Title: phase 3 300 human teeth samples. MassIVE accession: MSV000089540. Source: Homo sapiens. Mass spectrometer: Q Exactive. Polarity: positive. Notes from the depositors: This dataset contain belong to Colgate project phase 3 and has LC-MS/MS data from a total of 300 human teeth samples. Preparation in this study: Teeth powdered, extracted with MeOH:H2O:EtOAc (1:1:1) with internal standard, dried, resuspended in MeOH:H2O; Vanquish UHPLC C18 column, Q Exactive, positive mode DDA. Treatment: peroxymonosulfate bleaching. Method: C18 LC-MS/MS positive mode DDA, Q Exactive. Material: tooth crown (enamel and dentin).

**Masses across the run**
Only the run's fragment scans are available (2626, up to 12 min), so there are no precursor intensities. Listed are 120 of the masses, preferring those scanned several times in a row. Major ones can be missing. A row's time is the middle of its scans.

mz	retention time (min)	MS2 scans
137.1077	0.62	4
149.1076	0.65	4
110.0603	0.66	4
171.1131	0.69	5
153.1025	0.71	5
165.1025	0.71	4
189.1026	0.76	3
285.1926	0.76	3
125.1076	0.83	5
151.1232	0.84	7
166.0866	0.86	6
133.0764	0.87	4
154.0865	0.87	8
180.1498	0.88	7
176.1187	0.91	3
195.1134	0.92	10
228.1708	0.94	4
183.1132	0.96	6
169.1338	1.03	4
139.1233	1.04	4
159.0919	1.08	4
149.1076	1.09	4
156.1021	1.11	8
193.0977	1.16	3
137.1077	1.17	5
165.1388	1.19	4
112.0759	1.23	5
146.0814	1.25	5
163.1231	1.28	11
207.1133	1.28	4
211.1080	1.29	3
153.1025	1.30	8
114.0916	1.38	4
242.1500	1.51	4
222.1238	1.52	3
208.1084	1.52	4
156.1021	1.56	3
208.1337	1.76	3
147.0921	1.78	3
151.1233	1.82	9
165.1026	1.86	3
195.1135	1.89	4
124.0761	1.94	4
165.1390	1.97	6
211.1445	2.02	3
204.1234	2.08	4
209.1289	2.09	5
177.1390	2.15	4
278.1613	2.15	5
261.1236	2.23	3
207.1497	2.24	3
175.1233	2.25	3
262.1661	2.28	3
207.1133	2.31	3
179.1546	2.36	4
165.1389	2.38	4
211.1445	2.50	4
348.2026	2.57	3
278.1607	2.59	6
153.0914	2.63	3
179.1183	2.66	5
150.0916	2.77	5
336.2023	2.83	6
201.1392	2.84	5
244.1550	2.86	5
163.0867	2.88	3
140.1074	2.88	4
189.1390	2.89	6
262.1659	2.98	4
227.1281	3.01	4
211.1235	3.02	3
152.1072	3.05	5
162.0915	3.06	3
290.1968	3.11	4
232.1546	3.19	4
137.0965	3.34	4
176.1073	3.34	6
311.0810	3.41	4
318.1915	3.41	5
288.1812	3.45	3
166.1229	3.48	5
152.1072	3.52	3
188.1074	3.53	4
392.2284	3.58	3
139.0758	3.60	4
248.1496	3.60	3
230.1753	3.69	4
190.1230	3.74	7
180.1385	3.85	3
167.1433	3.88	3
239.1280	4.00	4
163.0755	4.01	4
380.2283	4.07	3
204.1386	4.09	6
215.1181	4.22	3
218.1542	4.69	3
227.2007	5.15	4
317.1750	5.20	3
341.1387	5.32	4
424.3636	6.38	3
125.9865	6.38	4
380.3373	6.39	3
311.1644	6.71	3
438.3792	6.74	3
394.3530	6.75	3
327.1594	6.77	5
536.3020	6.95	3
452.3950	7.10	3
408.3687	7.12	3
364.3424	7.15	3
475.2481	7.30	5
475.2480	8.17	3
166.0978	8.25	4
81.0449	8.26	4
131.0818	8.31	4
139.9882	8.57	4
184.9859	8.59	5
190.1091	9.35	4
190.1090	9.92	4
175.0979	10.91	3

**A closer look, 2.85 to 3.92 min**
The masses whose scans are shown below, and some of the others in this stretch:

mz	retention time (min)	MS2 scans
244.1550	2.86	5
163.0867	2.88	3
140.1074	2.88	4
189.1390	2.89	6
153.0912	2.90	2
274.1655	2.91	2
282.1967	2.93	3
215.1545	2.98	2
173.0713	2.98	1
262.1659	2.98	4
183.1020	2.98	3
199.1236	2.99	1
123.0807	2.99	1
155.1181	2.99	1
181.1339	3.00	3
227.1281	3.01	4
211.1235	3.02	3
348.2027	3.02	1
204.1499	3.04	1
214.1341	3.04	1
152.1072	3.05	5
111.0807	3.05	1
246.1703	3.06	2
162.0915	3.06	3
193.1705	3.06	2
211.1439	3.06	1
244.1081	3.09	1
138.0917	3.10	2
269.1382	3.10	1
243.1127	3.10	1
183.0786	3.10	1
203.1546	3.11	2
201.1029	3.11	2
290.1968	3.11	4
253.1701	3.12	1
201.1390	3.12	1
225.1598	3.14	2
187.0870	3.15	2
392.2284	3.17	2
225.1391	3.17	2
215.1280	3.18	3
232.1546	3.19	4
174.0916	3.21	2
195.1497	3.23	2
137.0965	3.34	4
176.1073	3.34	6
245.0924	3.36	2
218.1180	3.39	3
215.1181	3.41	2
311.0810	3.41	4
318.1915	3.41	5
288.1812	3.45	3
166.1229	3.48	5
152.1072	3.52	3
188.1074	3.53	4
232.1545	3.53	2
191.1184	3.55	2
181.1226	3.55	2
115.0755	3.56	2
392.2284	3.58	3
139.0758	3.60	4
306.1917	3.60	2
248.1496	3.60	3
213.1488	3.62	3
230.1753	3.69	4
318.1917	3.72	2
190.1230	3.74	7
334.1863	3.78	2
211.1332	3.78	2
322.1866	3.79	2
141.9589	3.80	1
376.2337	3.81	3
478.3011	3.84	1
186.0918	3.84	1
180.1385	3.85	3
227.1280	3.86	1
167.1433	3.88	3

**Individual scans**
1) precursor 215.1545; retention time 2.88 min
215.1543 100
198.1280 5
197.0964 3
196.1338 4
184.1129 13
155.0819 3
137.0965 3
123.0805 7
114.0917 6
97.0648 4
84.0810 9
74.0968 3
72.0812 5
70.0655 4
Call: Ion C14H19N2+, likely [M+H]+ of C14H18N2; structure open.
Annotated peaks:
70.0655 C4H8N+
72.0812 C4H10N+
74.0968 C4H12N+
84.0810 C5H10N+
184.1129 C13H14N+ (loss of CH5N)
198.1280 C14H16N+ (loss of NH3)
215.1543 C14H19N2+ (precursor)

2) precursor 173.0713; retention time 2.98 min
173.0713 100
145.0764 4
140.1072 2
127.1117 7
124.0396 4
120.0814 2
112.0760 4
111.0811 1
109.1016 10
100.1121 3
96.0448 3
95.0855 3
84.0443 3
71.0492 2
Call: Ion formula probably C10H9N2O+. This spectrum alone may not be enough to confirm it.

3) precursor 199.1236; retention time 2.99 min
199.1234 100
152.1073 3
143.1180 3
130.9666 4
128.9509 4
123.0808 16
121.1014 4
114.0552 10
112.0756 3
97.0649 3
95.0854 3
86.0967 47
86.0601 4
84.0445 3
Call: Small ions: 121.1014 C9H13+, 95.0854 C7H11+.

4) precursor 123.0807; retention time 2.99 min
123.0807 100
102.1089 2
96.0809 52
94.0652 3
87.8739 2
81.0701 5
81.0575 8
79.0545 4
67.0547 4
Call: Ion C8H11O+, likely [M+H]+ of C8H10O; structure open.

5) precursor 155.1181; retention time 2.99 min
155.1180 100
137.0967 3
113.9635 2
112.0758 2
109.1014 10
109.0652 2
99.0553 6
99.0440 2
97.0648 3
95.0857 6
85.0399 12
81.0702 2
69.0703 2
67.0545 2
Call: Ion C8H15N2O+, likely [M+H]+ of C8H14N2O; structure open.
Chance of each structure for C8H14N2O [M+H]+:
4-pentyl-1,3-dihydroimidazol-2-one, CCCCCc1c[nH]c(=O)[nH]1: 0.13
not listed: 0.87
Annotated peaks:
67.0545 C5H7+ (loss of C3H8N2O)
69.0703 C5H9+ (loss of C3H6N2O)
81.0702 C6H9+ (loss of C2H6N2O)
85.0399 C3H5N2O+ (loss of C5H10)
95.0857 C7H11+ (loss of CH4N2O)
97.0648 C6H9O+ (loss of C2H6N2)
99.0553 C4H7N2O+ (loss of C4H8)
109.0652 C7H9O+ (loss of CH6N2)
112.0758 C6H10NO+ (loss of C2H5N)
155.1180 C8H15N2O+ (precursor)

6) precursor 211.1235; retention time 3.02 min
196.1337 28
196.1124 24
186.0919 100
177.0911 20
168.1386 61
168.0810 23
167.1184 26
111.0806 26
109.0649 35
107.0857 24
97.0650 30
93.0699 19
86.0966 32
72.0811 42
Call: Ion formula probably C14H15N2+. This ion alone may not settle the call. Some main peaks are unassigned, so the spectrum may be mixed.

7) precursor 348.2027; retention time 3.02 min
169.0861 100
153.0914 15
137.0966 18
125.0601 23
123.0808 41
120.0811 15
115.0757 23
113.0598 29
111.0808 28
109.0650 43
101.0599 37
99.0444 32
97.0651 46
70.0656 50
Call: Ion formula probably C16H30NO7+.
Annotated peaks:
97.0651 C6H9O+
99.0444 C5H7O2+
101.0599 C5H9O2+
109.0650 C7H9O+
111.0808 C7H11O+
113.0598 C6H9O2+
115.0757 C6H11O2+
123.0808 C8H11O+
125.0601 C7H9O2+
137.0966 C9H13O+
153.0914 C9H13O2+
169.0861 C9H13O3+

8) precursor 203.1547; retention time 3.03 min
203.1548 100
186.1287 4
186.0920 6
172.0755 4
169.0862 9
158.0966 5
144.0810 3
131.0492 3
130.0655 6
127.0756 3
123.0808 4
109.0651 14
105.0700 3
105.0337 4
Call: Ion formula probably C13H19N2+. A better scan would help confirm this.

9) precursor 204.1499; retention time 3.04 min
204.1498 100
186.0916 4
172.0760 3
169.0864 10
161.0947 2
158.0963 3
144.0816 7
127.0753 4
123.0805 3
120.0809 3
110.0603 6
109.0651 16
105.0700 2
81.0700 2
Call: Small ions: 120.0809 C8H10N+, 105.0700 C8H9+, 81.0700 C6H9+. Often a marker: 120.0809 (phenylalanine immonium); isomers are possible.

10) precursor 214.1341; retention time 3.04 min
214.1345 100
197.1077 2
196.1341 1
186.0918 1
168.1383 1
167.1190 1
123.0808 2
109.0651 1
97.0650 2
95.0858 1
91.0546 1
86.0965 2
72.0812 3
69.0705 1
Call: Ion formula probably C13H16N3+. A better scan would help confirm this.

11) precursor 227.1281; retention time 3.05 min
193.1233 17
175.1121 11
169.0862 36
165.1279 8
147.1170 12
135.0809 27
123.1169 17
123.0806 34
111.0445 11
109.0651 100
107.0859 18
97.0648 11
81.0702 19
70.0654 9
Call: Ion C12H19O4+, likely [M+H]+ of C12H18O4; structure open.
Annotated peaks:
81.0702 C6H9+
97.0648 C6H9O+
107.0859 C8H11+
109.0651 C7H9O+
111.0445 C6H7O2+
123.0806 C8H11O+
123.1169 C9H15+
135.0809 C9H11O+ (loss of C3H8O3)
147.1170 C11H15+ (loss of CH4O4)
165.1279 C11H17O+ (loss of CH2O3)
169.0862 C9H13O3+ (loss of C3H6O)

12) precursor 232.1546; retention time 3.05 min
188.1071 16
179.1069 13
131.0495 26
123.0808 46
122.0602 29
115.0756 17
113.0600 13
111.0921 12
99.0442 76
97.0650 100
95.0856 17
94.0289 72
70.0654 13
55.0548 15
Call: Ranked ion formulas (unconfirmed): C11H22NO4+, score 0.82. Under C11H22NO4+: assigned product ions: 179.1069 C11H15O2+, 123.0808 C8H11O+, 122.0602 C7H8NO+, 115.0756 C6H11O2+, 113.0600 C6H9O2+, 99.0442 C5H7O2+, 97.0650 C6H9O+, 95.0856 C7H11+, 94.0289 C5H4NO+, 70.0654 C4H8N+, 55.0548 C4H7+.

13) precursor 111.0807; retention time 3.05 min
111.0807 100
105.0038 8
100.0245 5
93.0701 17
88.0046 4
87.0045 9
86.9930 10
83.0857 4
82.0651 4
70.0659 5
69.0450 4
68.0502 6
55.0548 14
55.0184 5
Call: Neutral losses: H2O to 93.0701, CO to 83.0857, C4H8 to 55.0184. Small ions: 93.0701 C7H9+, 83.0857 C6H11+, 82.0651 C5H8N+, 69.0450 C3H5N2+, 55.0548 C4H7+, 55.0184 C3H3O+.

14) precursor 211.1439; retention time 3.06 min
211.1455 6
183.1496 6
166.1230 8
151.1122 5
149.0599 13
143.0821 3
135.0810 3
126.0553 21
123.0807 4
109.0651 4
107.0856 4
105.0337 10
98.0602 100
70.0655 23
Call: Ion C11H19N2O2+, likely [M+H]+ of C11H18N2O2; structure open. Likely class: Carboxylic acids and derivatives.
Annotated peaks:
70.0655 C4H8N+
98.0602 C5H8NO+
105.0337 C7H5O+
123.0807 C8H11O+ (loss of C3H8N2O)
126.0553 C6H8NO2+ (loss of C5H11N)
151.1122 C10H15O+ (loss of CH4N2O)
166.1230 C10H16NO+ (loss of CH3NO)
183.1496 C10H19N2O+ (loss of CO)
211.1455 C11H19N2O2+ (precursor)

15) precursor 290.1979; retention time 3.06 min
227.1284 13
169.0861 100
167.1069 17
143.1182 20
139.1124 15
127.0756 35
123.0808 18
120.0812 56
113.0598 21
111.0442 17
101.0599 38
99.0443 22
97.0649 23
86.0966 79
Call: Small ions: 143.1182 C7H15N2O+, 139.1124 C9H15O+, 127.0756 C7H11O2+, 113.0598 C6H9O2+, 101.0599 C5H9O2+, 99.0443 C5H7O2+, 97.0649 C6H9O+, 86.0966 C5H12N+. Often a marker: 86.0966 (leucine or isoleucine immonium); isomers are possible.

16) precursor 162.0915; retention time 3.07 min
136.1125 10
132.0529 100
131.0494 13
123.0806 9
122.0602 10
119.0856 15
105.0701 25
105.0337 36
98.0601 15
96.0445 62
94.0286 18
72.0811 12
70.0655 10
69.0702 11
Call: Ion formula C10H12NO+; adduct and structure open.
Annotated peaks:
69.0702 C5H9+ (loss of C5H3NO)
70.0655 C4H8N+ (loss of C6H4O)
94.0286 C5H4NO+ (loss of C5H8)
96.0445 C5H6NO+ (loss of C5H6)
98.0601 C5H8NO+ (loss of C5H4)
105.0337 C7H5O+ (loss of C3H7N)
105.0701 C8H9+ (loss of C2H3NO)
119.0856 C9H11+ (loss of HNCO)
122.0602 C7H8NO+ (loss of C3H4)
123.0806 C8H11O+ (loss of C2HN)
131.0494 C9H7O+ (loss of CH5N)

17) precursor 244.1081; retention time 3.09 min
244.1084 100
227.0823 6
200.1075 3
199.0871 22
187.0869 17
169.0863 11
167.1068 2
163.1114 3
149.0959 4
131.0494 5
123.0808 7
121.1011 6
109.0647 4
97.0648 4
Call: Neutral losses: NH3 to 227.0823, CH3NO to 199.0871. Small ions: 169.0863 C9H13O3+, 123.0808 C8H11O+, 121.1011 C9H13+, 109.0647 C7H9O+, 97.0648 C6H9O+.

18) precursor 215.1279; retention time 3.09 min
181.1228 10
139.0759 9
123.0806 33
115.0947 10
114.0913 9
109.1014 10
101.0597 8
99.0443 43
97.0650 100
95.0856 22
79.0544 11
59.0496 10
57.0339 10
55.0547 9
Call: Ion C11H19O4+, likely [M+H]+ of C11H18O4; structure open.
Annotated peaks:
55.0547 C4H7+
57.0339 C3H5O+
59.0496 C3H7O+
79.0544 C6H7+
95.0856 C7H11+
97.0650 C6H9O+
99.0443 C5H7O2+
101.0597 C5H9O2+
109.1014 C8H13+
123.0806 C8H11O+ (loss of C3H8O3)
139.0759 C8H11O2+ (loss of C3H8O2)

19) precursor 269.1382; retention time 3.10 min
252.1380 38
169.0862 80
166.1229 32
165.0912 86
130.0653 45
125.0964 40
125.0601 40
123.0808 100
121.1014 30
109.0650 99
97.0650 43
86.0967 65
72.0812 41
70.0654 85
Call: Neutral losses: C6H10O4 to 123.0808. Small ions: 166.1229 C10H16NO+, 130.0653 C9H8N+, 125.0964 C8H13O+, 125.0601 C7H9O2+, 123.0808 C8H11O+, 121.1014 C9H13+, 109.0650 C7H9O+, 97.0650 C6H9O+, 86.0967 C5H12N+, 72.0812 C4H10N+, 70.0654 C4H8N+. Often a marker: 130.0653 (indole methylene), 86.0967 (leucine or isoleucine immonium), 70.0654 (proline immonium); isomers are possible.

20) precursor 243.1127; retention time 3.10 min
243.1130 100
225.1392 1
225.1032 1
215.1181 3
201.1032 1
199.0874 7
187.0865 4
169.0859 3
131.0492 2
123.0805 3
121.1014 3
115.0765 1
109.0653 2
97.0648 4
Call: Ion formula probably C14H15N2O2+.
Annotated peaks:
97.0648 C6H9O+
109.0653 C7H9O+
115.0765 C6H11O2+
123.0805 C8H11O+
131.0492 C9H7O+
187.0865 C11H11N2O+ (loss of C3H4O)
199.0874 C12H11N2O+ (loss of C2H4O)
201.1032 C12H13N2O+ (loss of C2H2O)
215.1181 C13H15N2O+ (loss of CO)
225.1032 C14H13N2O+ (loss of H2O)
243.1130 C14H15N2O2+ (precursor)

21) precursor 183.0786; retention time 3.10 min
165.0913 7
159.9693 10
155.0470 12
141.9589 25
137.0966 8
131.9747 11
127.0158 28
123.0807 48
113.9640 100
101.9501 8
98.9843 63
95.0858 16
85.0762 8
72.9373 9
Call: Ion formula C6H16O4P+; adduct and structure open. Some main peaks are unassigned, so the spectrum may be mixed.

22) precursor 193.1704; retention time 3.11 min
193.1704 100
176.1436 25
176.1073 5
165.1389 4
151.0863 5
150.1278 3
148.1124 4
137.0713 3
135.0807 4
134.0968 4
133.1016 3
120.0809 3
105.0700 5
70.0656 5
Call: Ion C12H21N2+, likely [M+H]+ of C12H20N2; structure open.
Annotated peaks:
70.0656 C4H8N+
105.0700 C8H9+ (loss of C4H12N2)
120.0809 C8H10N+ (loss of C4H11N)
133.1016 C10H13+ (loss of C2H8N2)
134.0968 C9H12N+ (loss of C3H9N)
148.1124 C10H14N+ (loss of C2H7N)
150.1278 C10H16N+ (loss of C2H5N)
165.1389 C10H17N2+ (loss of C2H4)
176.1436 C12H18N+ (loss of NH3)
193.1704 C12H21N2+ (precursor)

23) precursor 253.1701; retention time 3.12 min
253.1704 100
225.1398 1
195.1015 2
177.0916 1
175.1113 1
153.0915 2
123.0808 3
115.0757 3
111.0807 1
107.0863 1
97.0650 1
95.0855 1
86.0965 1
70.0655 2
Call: Neutral losses: C2H4 to 225.1398. Small ions: 95.0855 C7H11+, 86.0965 C5H12N+, 70.0655 C4H8N+. Often a marker: 86.0965 (leucine or isoleucine immonium), 70.0655 (proline immonium); isomers are possible.

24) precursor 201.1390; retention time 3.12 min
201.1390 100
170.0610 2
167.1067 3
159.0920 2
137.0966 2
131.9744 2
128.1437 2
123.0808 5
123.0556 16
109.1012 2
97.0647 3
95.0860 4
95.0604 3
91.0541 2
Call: Ion formula probably C13H17N2+. A better scan would help confirm this.

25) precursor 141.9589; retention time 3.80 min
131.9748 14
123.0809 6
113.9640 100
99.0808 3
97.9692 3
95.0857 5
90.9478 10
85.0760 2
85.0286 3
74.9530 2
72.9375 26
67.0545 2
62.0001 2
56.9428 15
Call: Probably not a sample metabolite as such: iron adduct ion, FeC3H4NO2+.

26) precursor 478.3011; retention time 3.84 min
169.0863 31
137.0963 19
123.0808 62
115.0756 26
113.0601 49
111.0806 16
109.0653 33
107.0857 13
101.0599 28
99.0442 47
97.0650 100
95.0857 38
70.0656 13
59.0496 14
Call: Ion C23H44NO9+, likely [M+NH4]+ of C23H40O9; structure open.
Annotated peaks:
59.0496 C3H7O+
95.0857 C7H11+
97.0650 C6H9O+
99.0442 C5H7O2+
101.0599 C5H9O2+
107.0857 C8H11+
109.0653 C7H9O+
111.0806 C7H11O+
113.0601 C6H9O2+
115.0756 C6H11O2+
123.0808 C8H11O+
137.0963 C9H13O+
169.0863 C9H13O3+

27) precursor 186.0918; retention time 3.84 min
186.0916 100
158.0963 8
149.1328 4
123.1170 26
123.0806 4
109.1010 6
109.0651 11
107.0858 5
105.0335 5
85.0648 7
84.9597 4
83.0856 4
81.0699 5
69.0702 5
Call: Neutral losses: CO to 158.0963. Small ions: 123.1170 C9H15+, 109.1010 C8H13+, 107.0858 C8H11+.

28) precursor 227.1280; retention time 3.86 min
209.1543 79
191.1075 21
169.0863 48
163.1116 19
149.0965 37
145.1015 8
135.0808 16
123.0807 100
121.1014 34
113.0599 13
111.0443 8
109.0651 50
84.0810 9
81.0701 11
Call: Ion C12H19O4+, likely [M+H]+ of C12H18O4; structure open.
Annotated peaks:
81.0701 C6H9+
109.0651 C7H9O+
111.0443 C6H7O2+
113.0599 C6H9O2+
121.1014 C9H13+
123.0807 C8H11O+
135.0808 C9H11O+ (loss of C3H8O3)
145.1015 C11H13+
149.0965 C10H13O+ (loss of C2H6O3)
163.1116 C11H15O+ (loss of CH2O2 + H2O)
169.0863 C9H13O3+ (loss of C3H6O)
191.1075 C12H15O2+ (loss of 2 H2O)

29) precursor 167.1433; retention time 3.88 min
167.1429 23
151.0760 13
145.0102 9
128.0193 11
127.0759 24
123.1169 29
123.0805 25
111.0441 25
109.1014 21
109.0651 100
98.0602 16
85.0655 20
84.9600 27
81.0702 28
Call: Ion C11H19O+, likely [M+H]+ of C11H18O; structure open.
Chance of each structure for C11H18O [M+H]+:
2,6,6-Trimethyl-1-cyclohexene-1-acetaldehyde, CC1=C(CC=O)C(C)(C)CCC1: 0.47
3-methyl-6-prop-1-en-2-ylcycloheptan-1-one, C=C(C)C1CCC(C)CC(=O)C1: 0.05
1,6,7,7-tetramethylbicyclo[2.2.1]heptan-2-one, CC1CC2CC(=O)C1(C)C2(C)C: 0.04
CC(C)=CC1C(CC=O)C1(C)C: 0.04
1,4,7,7-tetramethylbicyclo[2.2.1]heptan-2-one, CC12CCC(C)(C(=O)C1)C2(C)C: 0.03
not listed: 0.37
Annotated peaks:
81.0702 C6H9+ (loss of C5H10O)
85.0655 C5H9O+ (loss of C6H10)
109.0651 C7H9O+ (loss of C4H10)
109.1014 C8H13+ (loss of C3H6O)
123.0805 C8H11O+ (loss of C3H8)
123.1169 C9H15+ (loss of C2H4O)
167.1429 C11H19O+ (precursor)

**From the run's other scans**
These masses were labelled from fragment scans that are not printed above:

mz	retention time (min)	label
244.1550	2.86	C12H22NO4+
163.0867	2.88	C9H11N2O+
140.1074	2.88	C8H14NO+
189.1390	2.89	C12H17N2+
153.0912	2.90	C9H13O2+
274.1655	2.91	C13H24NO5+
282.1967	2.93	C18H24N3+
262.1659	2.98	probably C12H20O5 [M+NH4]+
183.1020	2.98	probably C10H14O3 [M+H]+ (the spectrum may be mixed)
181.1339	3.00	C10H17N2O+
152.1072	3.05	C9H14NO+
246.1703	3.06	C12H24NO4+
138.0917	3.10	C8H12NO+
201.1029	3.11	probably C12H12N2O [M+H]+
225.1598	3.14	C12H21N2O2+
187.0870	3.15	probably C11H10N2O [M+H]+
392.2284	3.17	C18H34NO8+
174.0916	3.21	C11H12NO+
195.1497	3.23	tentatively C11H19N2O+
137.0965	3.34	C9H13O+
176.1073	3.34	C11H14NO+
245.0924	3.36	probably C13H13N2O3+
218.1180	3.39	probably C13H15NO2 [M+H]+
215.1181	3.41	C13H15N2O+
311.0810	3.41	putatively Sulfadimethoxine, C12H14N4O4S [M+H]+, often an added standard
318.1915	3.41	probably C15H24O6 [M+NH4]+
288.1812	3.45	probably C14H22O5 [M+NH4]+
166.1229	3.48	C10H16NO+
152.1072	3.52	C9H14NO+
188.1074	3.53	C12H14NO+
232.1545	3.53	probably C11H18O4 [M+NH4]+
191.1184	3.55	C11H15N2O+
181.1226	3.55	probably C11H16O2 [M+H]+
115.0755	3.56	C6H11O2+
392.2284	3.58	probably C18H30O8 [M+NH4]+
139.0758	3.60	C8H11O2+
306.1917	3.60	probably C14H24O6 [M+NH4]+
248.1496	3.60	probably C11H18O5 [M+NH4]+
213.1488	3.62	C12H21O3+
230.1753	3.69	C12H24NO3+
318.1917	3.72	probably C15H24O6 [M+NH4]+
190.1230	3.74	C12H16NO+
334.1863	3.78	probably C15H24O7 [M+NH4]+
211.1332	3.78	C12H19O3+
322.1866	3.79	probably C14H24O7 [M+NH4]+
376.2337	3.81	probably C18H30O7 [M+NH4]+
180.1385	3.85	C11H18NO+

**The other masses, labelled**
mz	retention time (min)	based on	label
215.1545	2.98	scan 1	probably C14H18N2 [M+H]+
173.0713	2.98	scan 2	tentatively C10H9N2O+
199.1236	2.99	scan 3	unknown
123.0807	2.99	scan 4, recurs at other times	probably C8H10O [M+H]+ (perhaps background, or a peak's tail)
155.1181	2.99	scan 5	probably C8H14N2O [M+H]+
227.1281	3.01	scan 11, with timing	probably [M+H-H2O]+ of the molecule that gives 262.1659 (C12H20O5)
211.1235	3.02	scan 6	tentatively C14H15N2+ (the spectrum may be mixed)
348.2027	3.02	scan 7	tentatively C16H30NO7+
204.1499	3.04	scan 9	unknown
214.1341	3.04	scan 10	tentatively C13H16N3+
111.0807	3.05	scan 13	unknown
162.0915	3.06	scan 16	C10H12NO+
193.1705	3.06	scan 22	probably C12H20N2 [M+H]+
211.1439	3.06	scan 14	probably C11H18N2O2 [M+H]+
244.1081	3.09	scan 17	unknown
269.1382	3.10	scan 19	unknown
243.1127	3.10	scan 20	tentatively C14H15N2O2+
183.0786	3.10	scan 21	probably C6H16O4P+ (the spectrum may be mixed)
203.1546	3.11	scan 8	tentatively C13H19N2+
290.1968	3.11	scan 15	unknown
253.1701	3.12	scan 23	unknown
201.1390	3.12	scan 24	tentatively C13H17N2+
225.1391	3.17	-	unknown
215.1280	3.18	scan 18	probably C11H18O4 [M+H]+
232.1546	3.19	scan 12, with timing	probably [M+NH4]+ of the molecule that gives 215.1280 (C11H18O4)
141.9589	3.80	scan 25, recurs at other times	probably an iron adduct ion (perhaps background, or a peak's tail)
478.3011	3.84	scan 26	probably C23H40O9 [M+NH4]+
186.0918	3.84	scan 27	unknown
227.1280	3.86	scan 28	probably C12H18O4 [M+H]+
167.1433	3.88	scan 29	probably C11H18O [M+H]+

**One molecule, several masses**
- At 2.98 min, 2 masses probably come from one molecule, C12H20O5: 262.1659 [M+NH4]+ and 227.1281 [M+H-H2O]+.
- At 3.18 min, 2 masses probably come from one molecule, C11H18O4: 215.1280 [M+H]+ and 232.1546 [M+NH4]+.